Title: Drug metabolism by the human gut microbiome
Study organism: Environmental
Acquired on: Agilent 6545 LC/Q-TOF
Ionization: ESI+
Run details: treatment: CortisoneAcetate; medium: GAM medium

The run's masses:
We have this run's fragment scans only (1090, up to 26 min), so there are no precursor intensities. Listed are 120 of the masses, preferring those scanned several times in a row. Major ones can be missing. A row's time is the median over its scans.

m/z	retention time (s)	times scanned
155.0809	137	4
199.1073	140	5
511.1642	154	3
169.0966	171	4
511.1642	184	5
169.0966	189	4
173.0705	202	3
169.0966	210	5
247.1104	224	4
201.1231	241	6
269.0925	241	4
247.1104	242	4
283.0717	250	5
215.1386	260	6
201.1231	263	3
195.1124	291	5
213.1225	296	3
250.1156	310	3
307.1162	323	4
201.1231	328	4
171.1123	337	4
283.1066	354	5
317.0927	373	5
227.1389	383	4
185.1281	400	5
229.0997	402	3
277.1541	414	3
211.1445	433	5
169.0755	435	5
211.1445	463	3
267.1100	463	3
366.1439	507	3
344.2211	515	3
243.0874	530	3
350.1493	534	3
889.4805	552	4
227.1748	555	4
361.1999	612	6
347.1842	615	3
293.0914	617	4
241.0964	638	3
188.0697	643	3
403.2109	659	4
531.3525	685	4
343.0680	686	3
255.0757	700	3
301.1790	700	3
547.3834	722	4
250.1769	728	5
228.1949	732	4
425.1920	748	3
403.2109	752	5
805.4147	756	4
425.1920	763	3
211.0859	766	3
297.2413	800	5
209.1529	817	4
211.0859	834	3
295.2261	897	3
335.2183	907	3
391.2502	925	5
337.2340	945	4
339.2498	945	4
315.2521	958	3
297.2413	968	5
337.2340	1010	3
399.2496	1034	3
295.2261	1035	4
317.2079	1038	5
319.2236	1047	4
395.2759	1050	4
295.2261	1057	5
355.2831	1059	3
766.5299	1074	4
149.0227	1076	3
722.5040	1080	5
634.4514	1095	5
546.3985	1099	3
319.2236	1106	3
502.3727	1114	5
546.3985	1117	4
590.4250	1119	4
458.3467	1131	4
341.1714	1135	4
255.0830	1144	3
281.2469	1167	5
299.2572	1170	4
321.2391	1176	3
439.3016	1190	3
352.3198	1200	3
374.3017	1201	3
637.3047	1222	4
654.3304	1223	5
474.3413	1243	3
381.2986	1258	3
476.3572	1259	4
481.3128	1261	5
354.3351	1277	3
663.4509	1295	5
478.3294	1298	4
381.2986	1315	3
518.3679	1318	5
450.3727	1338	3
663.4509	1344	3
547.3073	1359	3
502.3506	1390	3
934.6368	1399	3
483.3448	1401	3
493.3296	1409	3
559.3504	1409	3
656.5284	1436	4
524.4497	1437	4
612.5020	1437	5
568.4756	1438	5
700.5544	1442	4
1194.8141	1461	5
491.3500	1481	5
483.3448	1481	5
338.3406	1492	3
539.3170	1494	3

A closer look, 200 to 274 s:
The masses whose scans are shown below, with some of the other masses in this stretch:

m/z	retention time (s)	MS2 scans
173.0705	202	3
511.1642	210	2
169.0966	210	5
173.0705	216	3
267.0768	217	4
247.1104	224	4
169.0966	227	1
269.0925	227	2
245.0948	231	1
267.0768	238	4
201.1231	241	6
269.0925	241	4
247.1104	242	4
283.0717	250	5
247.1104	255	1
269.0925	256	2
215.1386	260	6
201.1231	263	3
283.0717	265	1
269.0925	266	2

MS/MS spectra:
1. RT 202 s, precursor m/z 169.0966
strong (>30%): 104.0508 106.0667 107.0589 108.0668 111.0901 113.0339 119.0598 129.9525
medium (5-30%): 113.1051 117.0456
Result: Likely formula C8H12N2O2 ([M+H]+, ion C8H13N2O2+). Confidence 0.95.
Peak assignments: 107.0589: C6H7N2+; 108.0668: C6H8N2+•; 111.0901: C6H11N2+; 113.0339: C4H5N2O2+; 119.0598: C7H7N2+

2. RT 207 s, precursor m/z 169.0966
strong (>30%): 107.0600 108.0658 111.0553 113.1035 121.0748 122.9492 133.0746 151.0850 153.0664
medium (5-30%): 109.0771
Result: Likely formula C8H12N2O2 ([M+H]+, ion C8H13N2O2+).

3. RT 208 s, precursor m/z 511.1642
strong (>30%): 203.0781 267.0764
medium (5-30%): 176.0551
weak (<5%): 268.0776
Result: Tentative composition C20H32N4NaO6S2+. Confidence 0.88. Likely class: Carboxylic acids and derivatives.
Peak assignments: 203.0781: C9H12N2NaO2+

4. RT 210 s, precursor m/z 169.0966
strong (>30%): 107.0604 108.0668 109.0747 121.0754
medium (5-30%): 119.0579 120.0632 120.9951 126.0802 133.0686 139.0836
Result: Likely formula C8H12N2O2 ([M+H]+, ion C8H13N2O2+). This scan alone may not settle the call. Confidence 0.91.
Candidates for C8H12N2O2 [M+H]+, with the chance of each: 2-[3-(2-hydroxyethyl)pyrazin-2-yl]ethanol, OCCc1nccnc1CCO: 0.07; Cc1cnc(CCO)c(CO)n1 (in silico): 0.03; Cc1nccnc1C(O)C(C)O (in silico): 0.03; none of these: 0.87
Peak assignments: 107.0604: C6H7N2+; 108.0668: C6H8N2+•; 109.0747: C6H9N2+; 121.0754: C7H9N2+

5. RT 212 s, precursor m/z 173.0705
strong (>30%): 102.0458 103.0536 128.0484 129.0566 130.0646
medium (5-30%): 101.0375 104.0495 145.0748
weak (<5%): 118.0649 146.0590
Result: [M+H]+ of C10H8N2O; best candidate, uncertain: quinoline-4-carboxamide, NC(=O)c1ccnc2ccccc12. Confidence 0.53. Likely class: Quinolines and derivatives.
Candidates for C10H8N2O [M+H]+, with the chance of each: quinoline-4-carboxamide, NC(=O)c1ccnc2ccccc12: 0.53; none of these: 0.47
Peak assignments: 101.0375: C8H5+; 102.0458: C8H6+•; 103.0536: C8H7+; 128.0484: C9H6N+; 129.0566: C9H7N+•; 130.0646: C9H8N+; 145.0748: C9H9N2+

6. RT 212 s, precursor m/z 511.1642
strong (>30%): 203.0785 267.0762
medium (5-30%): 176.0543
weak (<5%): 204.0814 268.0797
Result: Tentative composition C20H32N4NaO6S2+. Confidence 0.88. Likely class: Carboxylic acids and derivatives.
Peak assignments: 203.0785: C9H12N2NaO2+

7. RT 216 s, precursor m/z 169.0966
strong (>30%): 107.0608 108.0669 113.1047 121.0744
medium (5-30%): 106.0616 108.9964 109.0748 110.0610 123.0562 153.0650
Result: Likely formula C8H12N2O2 ([M+H]+, ion C8H13N2O2+). Confidence 0.91.
Peak assignments: 107.0608: C6H7N2+; 108.0669: C6H8N2+•; 109.0748: C6H9N2+; 121.0744: C7H9N2+; 153.0650: C7H9N2O2+

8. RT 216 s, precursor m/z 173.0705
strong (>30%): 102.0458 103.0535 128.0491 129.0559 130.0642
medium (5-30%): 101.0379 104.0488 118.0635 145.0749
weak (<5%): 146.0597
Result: [M+H]+ of C10H8N2O; best candidate, uncertain: quinoline-4-carboxamide, NC(=O)c1ccnc2ccccc12. Confidence 0.53. Likely class: Quinolines and derivatives.
Candidates for C10H8N2O [M+H]+, with the chance of each: quinoline-4-carboxamide, NC(=O)c1ccnc2ccccc12: 0.53; none of these: 0.47
Peak assignments: 101.0379: C8H5+; 102.0458: C8H6+•; 103.0535: C8H7+; 118.0635: C8H8N+; 128.0491: C9H6N+; 129.0559: C9H7N+•; 130.0642: C9H8N+; 145.0749: C9H9N2+; 146.0597: C9H8NO+

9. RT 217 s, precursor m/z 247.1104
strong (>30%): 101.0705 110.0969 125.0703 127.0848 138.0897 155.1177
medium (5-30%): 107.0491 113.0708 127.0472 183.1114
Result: Likely formula C10H18N2O3S ([M+H]+, ion C10H19N2O3S+). Confidence 0.94. Likely class: Carboxylic acids and derivatives.
Peak assignments: 101.0705: C4H9N2O+; 107.0491: C7H7O+; 110.0969: C7H12N+; 113.0708: C5H9N2O+; 125.0703: C6H9N2O+; 127.0848: C6H11N2O+; 138.0897: C8H12NO+; 155.1177: C8H15N2O+; 183.1114: C9H15N2O2+

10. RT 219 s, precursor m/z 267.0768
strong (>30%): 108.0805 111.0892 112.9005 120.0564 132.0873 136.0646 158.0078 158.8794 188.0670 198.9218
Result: Formula: undetermined. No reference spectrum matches.

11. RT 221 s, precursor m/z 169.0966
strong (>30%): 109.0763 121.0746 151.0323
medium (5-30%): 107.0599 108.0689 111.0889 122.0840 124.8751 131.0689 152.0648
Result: Likely formula C8H12N2O2 ([M+H]+, ion C8H13N2O2+). Confidence 0.99.
Peak assignments: 107.0599: C6H7N2+; 109.0763: C6H9N2+; 121.0746: C7H9N2+; 122.0840: C7H10N2+•

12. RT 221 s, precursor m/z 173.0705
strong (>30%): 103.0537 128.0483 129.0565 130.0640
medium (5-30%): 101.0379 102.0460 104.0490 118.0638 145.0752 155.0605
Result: [M+H]+ of C10H8N2O; best candidate, uncertain: quinoline-4-carboxamide, NC(=O)c1ccnc2ccccc12. Confidence 0.53. Likely class: Quinolines and derivatives.
Candidates for C10H8N2O [M+H]+, with the chance of each: quinoline-4-carboxamide, NC(=O)c1ccnc2ccccc12: 0.53; none of these: 0.47
Peak assignments: 101.0379: C8H5+; 102.0460: C8H6+•; 103.0537: C8H7+; 118.0638: C8H8N+; 128.0483: C9H6N+; 129.0565: C9H7N+•; 130.0640: C9H8N+; 145.0752: C9H9N2+; 155.0605: C10H7N2+

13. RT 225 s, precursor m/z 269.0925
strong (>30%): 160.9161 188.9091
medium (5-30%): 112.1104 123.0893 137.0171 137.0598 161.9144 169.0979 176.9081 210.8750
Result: Comes out with scan 9, and the two masses fit one molecule, C10H18N2O3S, as [M+H]+ there and [M+Na]+ here. That would make the ion C10H18N2NaO3S+.

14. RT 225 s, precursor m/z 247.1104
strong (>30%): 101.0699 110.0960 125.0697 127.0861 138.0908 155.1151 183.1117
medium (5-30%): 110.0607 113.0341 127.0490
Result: Likely formula C10H18N2O3S ([M+H]+, ion C10H19N2O3S+). Confidence 0.94. Likely class: Carboxylic acids and derivatives.
Peak assignments: 101.0699: C4H9N2O+; 110.0960: C7H12N+; 113.0341: C4H5N2O2+; 125.0697: C6H9N2O+; 127.0490: C5H7N2O2+; 127.0861: C6H11N2O+; 138.0908: C8H12NO+; 183.1117: C9H15N2O2+

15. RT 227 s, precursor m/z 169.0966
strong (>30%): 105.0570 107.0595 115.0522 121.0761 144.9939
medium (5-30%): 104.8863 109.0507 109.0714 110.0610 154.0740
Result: Likely formula C8H12N2O2 ([M+H]+, ion C8H13N2O2+). Confidence 0.96.
Candidates for C8H12N2O2 [M+H]+, with the chance of each: 3-(pyridin-4-ylamino)propane-1,2-diol, OCC(O)CNc1ccncc1: 0.08; Cc1ncc(CO)nc1C(C)O (in silico): 0.04; none of these: 0.88
Peak assignments: 105.0570: C7H7N+•; 107.0595: C6H7N2+; 109.0507: C6H7NO+•; 121.0761: C7H9N2+; 154.0740: C7H10N2O2+•

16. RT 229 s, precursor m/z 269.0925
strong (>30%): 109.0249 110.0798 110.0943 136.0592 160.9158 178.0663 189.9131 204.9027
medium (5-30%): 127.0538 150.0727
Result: Comes out with scan 9, and together they fit one molecule, C10H18N2O3S, as [M+H]+ there and [M+Na]+ here. The ion is then C10H18N2NaO3S+.
Peak assignments: 109.0249: C4H6NaO2+; 110.0943: C5H13NNa+

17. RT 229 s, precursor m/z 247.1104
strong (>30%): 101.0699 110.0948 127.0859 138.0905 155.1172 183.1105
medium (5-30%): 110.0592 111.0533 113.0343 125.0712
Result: Likely formula C10H18N2O3S ([M+H]+, ion C10H19N2O3S+). Confidence 0.95. Likely class: Carboxylic acids and derivatives.
Peak assignments: 101.0699: C4H9N2O+; 110.0592: C6H8NO+; 110.0948: C7H12N+; 113.0343: C4H5N2O2+; 125.0712: C6H9N2O+; 127.0859: C6H11N2O+; 138.0905: C8H12NO+; 155.1172: C8H15N2O+; 183.1105: C9H15N2O2+

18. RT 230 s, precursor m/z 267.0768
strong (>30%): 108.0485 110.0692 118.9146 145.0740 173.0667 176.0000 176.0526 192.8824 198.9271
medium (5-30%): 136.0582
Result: Likely formula C10H16N2O3S ([M+Na]+, ion C10H16N2NaO3S+). This ion alone may not settle the call. Confidence 0.92.
Peak assignments: 145.0740: C7H10N2Na+; 173.0667: C8H10N2NaO+; 176.0526: C10H10NS+

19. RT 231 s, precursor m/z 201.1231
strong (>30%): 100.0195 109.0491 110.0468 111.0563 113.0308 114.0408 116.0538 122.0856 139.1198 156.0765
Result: Tentative composition C9H17N2O3+. This scan alone may not settle the call.

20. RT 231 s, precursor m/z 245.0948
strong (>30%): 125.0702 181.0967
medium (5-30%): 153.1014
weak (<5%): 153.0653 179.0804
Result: Likely formula C10H16N2O3S ([M+H]+, ion C10H17N2O3S+). Confidence 0.99.
Candidates for C10H16N2O3S [M+H]+, with the chance of each: Cyclo(L-Pro-OMet), C[S+]([O-])CCC1NC(=O)C2CCCN2C1=O: 0.14; none of these: 0.86
Peak assignments: 125.0702: C6H9N2O+; 153.1014: C8H13N2O+; 181.0967: C9H13N2O2+

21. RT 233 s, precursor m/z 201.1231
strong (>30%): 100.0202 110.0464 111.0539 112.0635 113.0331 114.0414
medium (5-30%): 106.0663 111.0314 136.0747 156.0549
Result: Tentative composition C9H17N2O3+. Confidence 0.66.
Peak assignments: 110.0464: C5H6N2O+•; 111.0314: C5H5NO2+•; 111.0539: C5H7N2O+; 113.0331: C4H5N2O2+; 136.0747: C8H10NO+

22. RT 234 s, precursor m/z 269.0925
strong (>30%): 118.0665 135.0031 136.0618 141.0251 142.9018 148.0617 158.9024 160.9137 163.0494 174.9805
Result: The ion is C10H18N2NaO3S+. This ion alone may not settle the call.

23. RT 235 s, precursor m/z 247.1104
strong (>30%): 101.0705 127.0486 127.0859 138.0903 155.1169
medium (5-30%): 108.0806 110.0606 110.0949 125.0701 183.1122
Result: Likely formula C10H18N2O3S ([M+H]+, ion C10H19N2O3S+). Confidence 0.95. Likely class: Carboxylic acids and derivatives.
Peak assignments: 101.0705: C4H9N2O+; 108.0806: C7H10N+; 110.0606: C6H8NO+; 110.0949: C7H12N+; 125.0701: C6H9N2O+; 127.0486: C5H7N2O2+; 127.0859: C6H11N2O+; 138.0903: C8H12NO+; 155.1169: C8H15N2O+; 183.1122: C9H15N2O2+

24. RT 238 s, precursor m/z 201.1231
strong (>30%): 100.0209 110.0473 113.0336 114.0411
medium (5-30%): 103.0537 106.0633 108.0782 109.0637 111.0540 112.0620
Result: Tentative composition C9H17N2O3+. Confidence 0.60.
Peak assignments: 103.0537: C8H7+; 109.0637: C7H9O+; 110.0473: C5H6N2O+•; 111.0540: C5H7N2O+; 113.0336: C4H5N2O2+

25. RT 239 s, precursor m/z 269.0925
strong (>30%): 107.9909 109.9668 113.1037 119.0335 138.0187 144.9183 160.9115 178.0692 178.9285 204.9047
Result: Comes out with scan 23, and the two masses fit one molecule, C10H18N2O3S, as [M+H]+ there and [M+Na]+ here. So this ion is probably C10H18N2NaO3S+.

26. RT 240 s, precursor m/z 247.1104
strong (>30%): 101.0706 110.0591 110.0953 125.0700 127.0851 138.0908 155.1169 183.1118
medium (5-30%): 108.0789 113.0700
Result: Likely formula C10H18N2O3S ([M+H]+, ion C10H19N2O3S+). Confidence 0.94. Likely class: Carboxylic acids and derivatives.
Peak assignments: 101.0706: C4H9N2O+; 110.0591: C6H8NO+; 110.0953: C7H12N+; 113.0700: C5H9N2O+; 125.0700: C6H9N2O+; 127.0851: C6H11N2O+; 138.0908: C8H12NO+; 155.1169: C8H15N2O+; 183.1118: C9H15N2O2+

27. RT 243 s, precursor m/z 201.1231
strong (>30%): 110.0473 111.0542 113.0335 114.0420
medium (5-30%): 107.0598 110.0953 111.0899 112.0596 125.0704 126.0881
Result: Likely formula C9H16N2O3 ([M+H]+, ion C9H17N2O3+). Confidence 0.70.
Peak assignments: 107.0598: C6H7N2+; 110.0473: C5H6N2O+•; 110.0953: C7H12N+; 111.0542: C5H7N2O+; 111.0899: C6H11N2+; 113.0335: C4H5N2O2+; 125.0704: C6H9N2O+

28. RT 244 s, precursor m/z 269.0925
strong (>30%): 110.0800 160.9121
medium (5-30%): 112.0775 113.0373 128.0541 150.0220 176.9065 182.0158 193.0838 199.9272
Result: Comes out with scan 23, and the two masses fit one molecule, C10H18N2O3S, as [M+H]+ there and [M+Na]+ here. The ion is then C10H18N2NaO3S+.

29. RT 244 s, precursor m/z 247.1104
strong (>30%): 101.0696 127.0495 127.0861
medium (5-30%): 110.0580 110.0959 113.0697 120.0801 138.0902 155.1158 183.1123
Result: Likely formula C10H18N2O3S ([M+H]+, ion C10H19N2O3S+). Confidence 0.94. Likely class: Carboxylic acids and derivatives.
Peak assignments: 101.0696: C4H9N2O+; 110.0959: C7H12N+; 113.0697: C5H9N2O+; 120.0801: C8H10N+; 127.0495: C5H7N2O2+; 127.0861: C6H11N2O+; 138.0902: C8H12NO+; 183.1123: C9H15N2O2+

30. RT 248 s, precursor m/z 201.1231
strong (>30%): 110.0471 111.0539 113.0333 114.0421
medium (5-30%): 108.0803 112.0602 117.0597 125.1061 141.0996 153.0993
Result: The ion is C9H17N2O3+. Confidence 0.94.
Peak assignments: 108.0803: C7H10N+; 110.0471: C5H6N2O+•; 111.0539: C5H7N2O+; 113.0333: C4H5N2O2+; 125.1061: C7H13N2+

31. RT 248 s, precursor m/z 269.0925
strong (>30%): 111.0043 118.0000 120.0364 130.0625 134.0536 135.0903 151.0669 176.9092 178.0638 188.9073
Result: This mass peaks at the same time as that of scan 23, and together they fit one molecule, C10H18N2O3S, as [M+H]+ there and [M+Na]+ here. So this ion is probably C10H18N2NaO3S+.

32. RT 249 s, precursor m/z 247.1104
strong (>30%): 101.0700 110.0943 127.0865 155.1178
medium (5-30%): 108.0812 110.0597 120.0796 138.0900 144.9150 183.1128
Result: Likely formula C10H18N2O3S ([M+H]+, ion C10H19N2O3S+). Confidence 0.94. Likely class: Carboxylic acids and derivatives.
Peak assignments: 101.0700: C4H9N2O+; 108.0812: C7H10N+; 110.0597: C6H8NO+; 120.0796: C8H10N+; 127.0865: C6H11N2O+; 138.0900: C8H12NO+; 155.1178: C8H15N2O+; 183.1128: C9H15N2O2+

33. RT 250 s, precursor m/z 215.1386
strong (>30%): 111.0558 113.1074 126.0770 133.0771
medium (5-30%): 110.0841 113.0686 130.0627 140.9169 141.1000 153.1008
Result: Likely formula C10H18N2O3 ([M+H]+, ion C10H19N2O3+). Confidence 0.94.
Peak assignments: 111.0558: C5H7N2O+; 113.1074: C6H13N2+; 153.1008: C8H13N2O+

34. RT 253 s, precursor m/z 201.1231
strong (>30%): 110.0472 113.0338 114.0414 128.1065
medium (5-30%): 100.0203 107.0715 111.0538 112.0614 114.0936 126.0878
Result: Tentative composition C9H17N2O3+. Confidence 0.89.
Peak assignments: 107.0715: C7H9N+•; 110.0472: C5H6N2O+•; 111.0538: C5H7N2O+; 113.0338: C4H5N2O2+; 128.1065: C7H14NO+

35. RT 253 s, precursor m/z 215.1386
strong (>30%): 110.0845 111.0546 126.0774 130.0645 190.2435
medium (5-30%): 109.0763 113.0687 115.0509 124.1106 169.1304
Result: Likely formula C10H18N2O3 ([M+H]+, ion C10H19N2O3+). Confidence 0.83.
Peak assignments: 109.0763: C6H9N2+; 111.0546: C5H7N2O+; 124.1106: C8H14N+; 130.0645: C9H8N+

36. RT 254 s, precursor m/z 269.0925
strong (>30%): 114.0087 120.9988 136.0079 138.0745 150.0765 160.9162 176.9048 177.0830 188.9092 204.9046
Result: The ion is C10H18N2NaO3S+. This ion alone may not settle the call.

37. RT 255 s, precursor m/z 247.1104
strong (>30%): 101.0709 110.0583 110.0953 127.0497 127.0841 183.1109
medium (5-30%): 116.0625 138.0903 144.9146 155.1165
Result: Likely formula C10H18N2O3S ([M+H]+, ion C10H19N2O3S+). Confidence 0.91. Likely class: Carboxylic acids and derivatives.
Peak assignments: 101.0709: C4H9N2O+; 110.0583: C6H8NO+; 110.0953: C7H12N+; 116.0625: C9H8+•; 127.0497: C5H7N2O2+; 138.0903: C8H12NO+; 155.1165: C8H15N2O+; 183.1109: C9H15N2O2+

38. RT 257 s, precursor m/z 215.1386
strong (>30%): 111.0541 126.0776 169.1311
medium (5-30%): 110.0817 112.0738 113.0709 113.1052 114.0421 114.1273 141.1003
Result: Likely formula C10H18N2O3 ([M+H]+, ion C10H19N2O3+). This scan alone may not settle the call. Confidence 0.77.
Peak assignments: 111.0541: C5H7N2O+; 113.0709: C5H9N2O+; 114.1273: C7H16N+

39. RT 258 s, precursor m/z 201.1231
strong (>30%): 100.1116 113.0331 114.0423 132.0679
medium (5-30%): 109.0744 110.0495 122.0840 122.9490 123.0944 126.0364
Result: Tentative composition C9H17N2O3+. Confidence 0.67.
Peak assignments: 100.1116: C6H14N+; 109.0744: C6H9N2+; 113.0331: C4H5N2O2+; 122.0840: C7H10N2+•; 132.0679: C8H8N2+•

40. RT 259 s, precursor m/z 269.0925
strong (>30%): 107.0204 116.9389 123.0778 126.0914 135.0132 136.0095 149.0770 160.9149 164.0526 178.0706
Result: Appears at about the same time as scan 37, and together they fit one molecule, C10H18N2O3S, as [M+H]+ there and [M+Na]+ here. The ion is then C10H18N2NaO3S+.
Peak assignments: 107.0204: C3H4N2NaO+; 123.0778: C6H12NaO+; 126.0914: C7H12NO+; 135.0132: C7H5NS+•; 164.0526: C9H10NS+

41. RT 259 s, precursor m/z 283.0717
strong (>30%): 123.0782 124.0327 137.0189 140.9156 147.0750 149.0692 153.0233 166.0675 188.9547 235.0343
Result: Formula: undetermined. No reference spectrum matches.

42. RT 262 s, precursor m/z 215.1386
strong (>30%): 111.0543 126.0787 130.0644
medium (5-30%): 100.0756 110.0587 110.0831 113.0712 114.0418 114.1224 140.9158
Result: Tentative composition C10H19N2O3+. Confidence 0.82.
Peak assignments: 100.0756: C5H10NO+; 110.0587: C6H8NO+; 111.0543: C5H7N2O+; 113.0712: C5H9N2O+; 130.0644: C9H8N+

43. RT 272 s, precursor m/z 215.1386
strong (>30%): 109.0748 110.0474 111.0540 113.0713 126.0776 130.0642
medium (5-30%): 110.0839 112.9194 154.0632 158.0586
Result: Likely formula C10H18N2O3 ([M+H]+, ion C10H19N2O3+). Confidence 0.91.
Peak assignments: 109.0748: C6H9N2+; 110.0474: C5H6N2O+•; 111.0540: C5H7N2O+; 113.0713: C5H9N2O+; 130.0642: C9H8N+

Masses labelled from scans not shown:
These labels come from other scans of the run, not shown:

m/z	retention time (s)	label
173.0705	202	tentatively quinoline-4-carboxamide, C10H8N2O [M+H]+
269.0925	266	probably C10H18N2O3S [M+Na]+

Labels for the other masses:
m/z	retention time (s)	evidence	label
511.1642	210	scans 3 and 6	tentatively C20H32N4NaO6S2+
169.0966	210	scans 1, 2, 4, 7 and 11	probably C8H12N2O2 [M+H]+
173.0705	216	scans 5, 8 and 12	tentatively quinoline-4-carboxamide, C10H8N2O [M+H]+
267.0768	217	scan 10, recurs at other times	no label (perhaps background, or a peak's tail)
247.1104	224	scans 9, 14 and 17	probably C10H18N2O3S [M+H]+
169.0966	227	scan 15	probably C8H12N2O2 [M+H]+
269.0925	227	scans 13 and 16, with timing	probably [M+Na]+ of the molecule that gives 247.1104 (C10H18N2O3S)
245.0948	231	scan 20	probably C10H16N2O3S [M+H]+
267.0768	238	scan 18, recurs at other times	probably C10H16N2O3S [M+Na]+ (perhaps background, or a peak's tail)
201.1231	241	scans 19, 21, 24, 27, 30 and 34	probably C9H16N2O3 [M+H]+
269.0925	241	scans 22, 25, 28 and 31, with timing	probably [M+Na]+ of the molecule that gives 247.1104 (C10H18N2O3S)
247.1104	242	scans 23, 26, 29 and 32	probably C10H18N2O3S [M+H]+
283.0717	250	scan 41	no label
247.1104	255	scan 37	probably C10H18N2O3S [M+H]+
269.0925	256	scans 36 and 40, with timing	probably [M+Na]+ of the molecule that gives 247.1104 (C10H18N2O3S)
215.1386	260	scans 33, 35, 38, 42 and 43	probably C10H18N2O3 [M+H]+
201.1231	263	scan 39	tentatively C9H17N2O3+
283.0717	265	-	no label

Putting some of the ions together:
- At 224 s, 2 masses probably come from one molecule, C10H18N2O3S: 247.1104 [M+H]+ and 269.0925 [M+Na]+.
- At 242 s, 2 masses probably come from one molecule, C10H18N2O3S: 247.1104 [M+H]+ and 269.0925 [M+Na]+.
- At 255 s, 2 masses probably come from one molecule, C10H18N2O3S: 247.1104 [M+H]+ and 269.0925 [M+Na]+.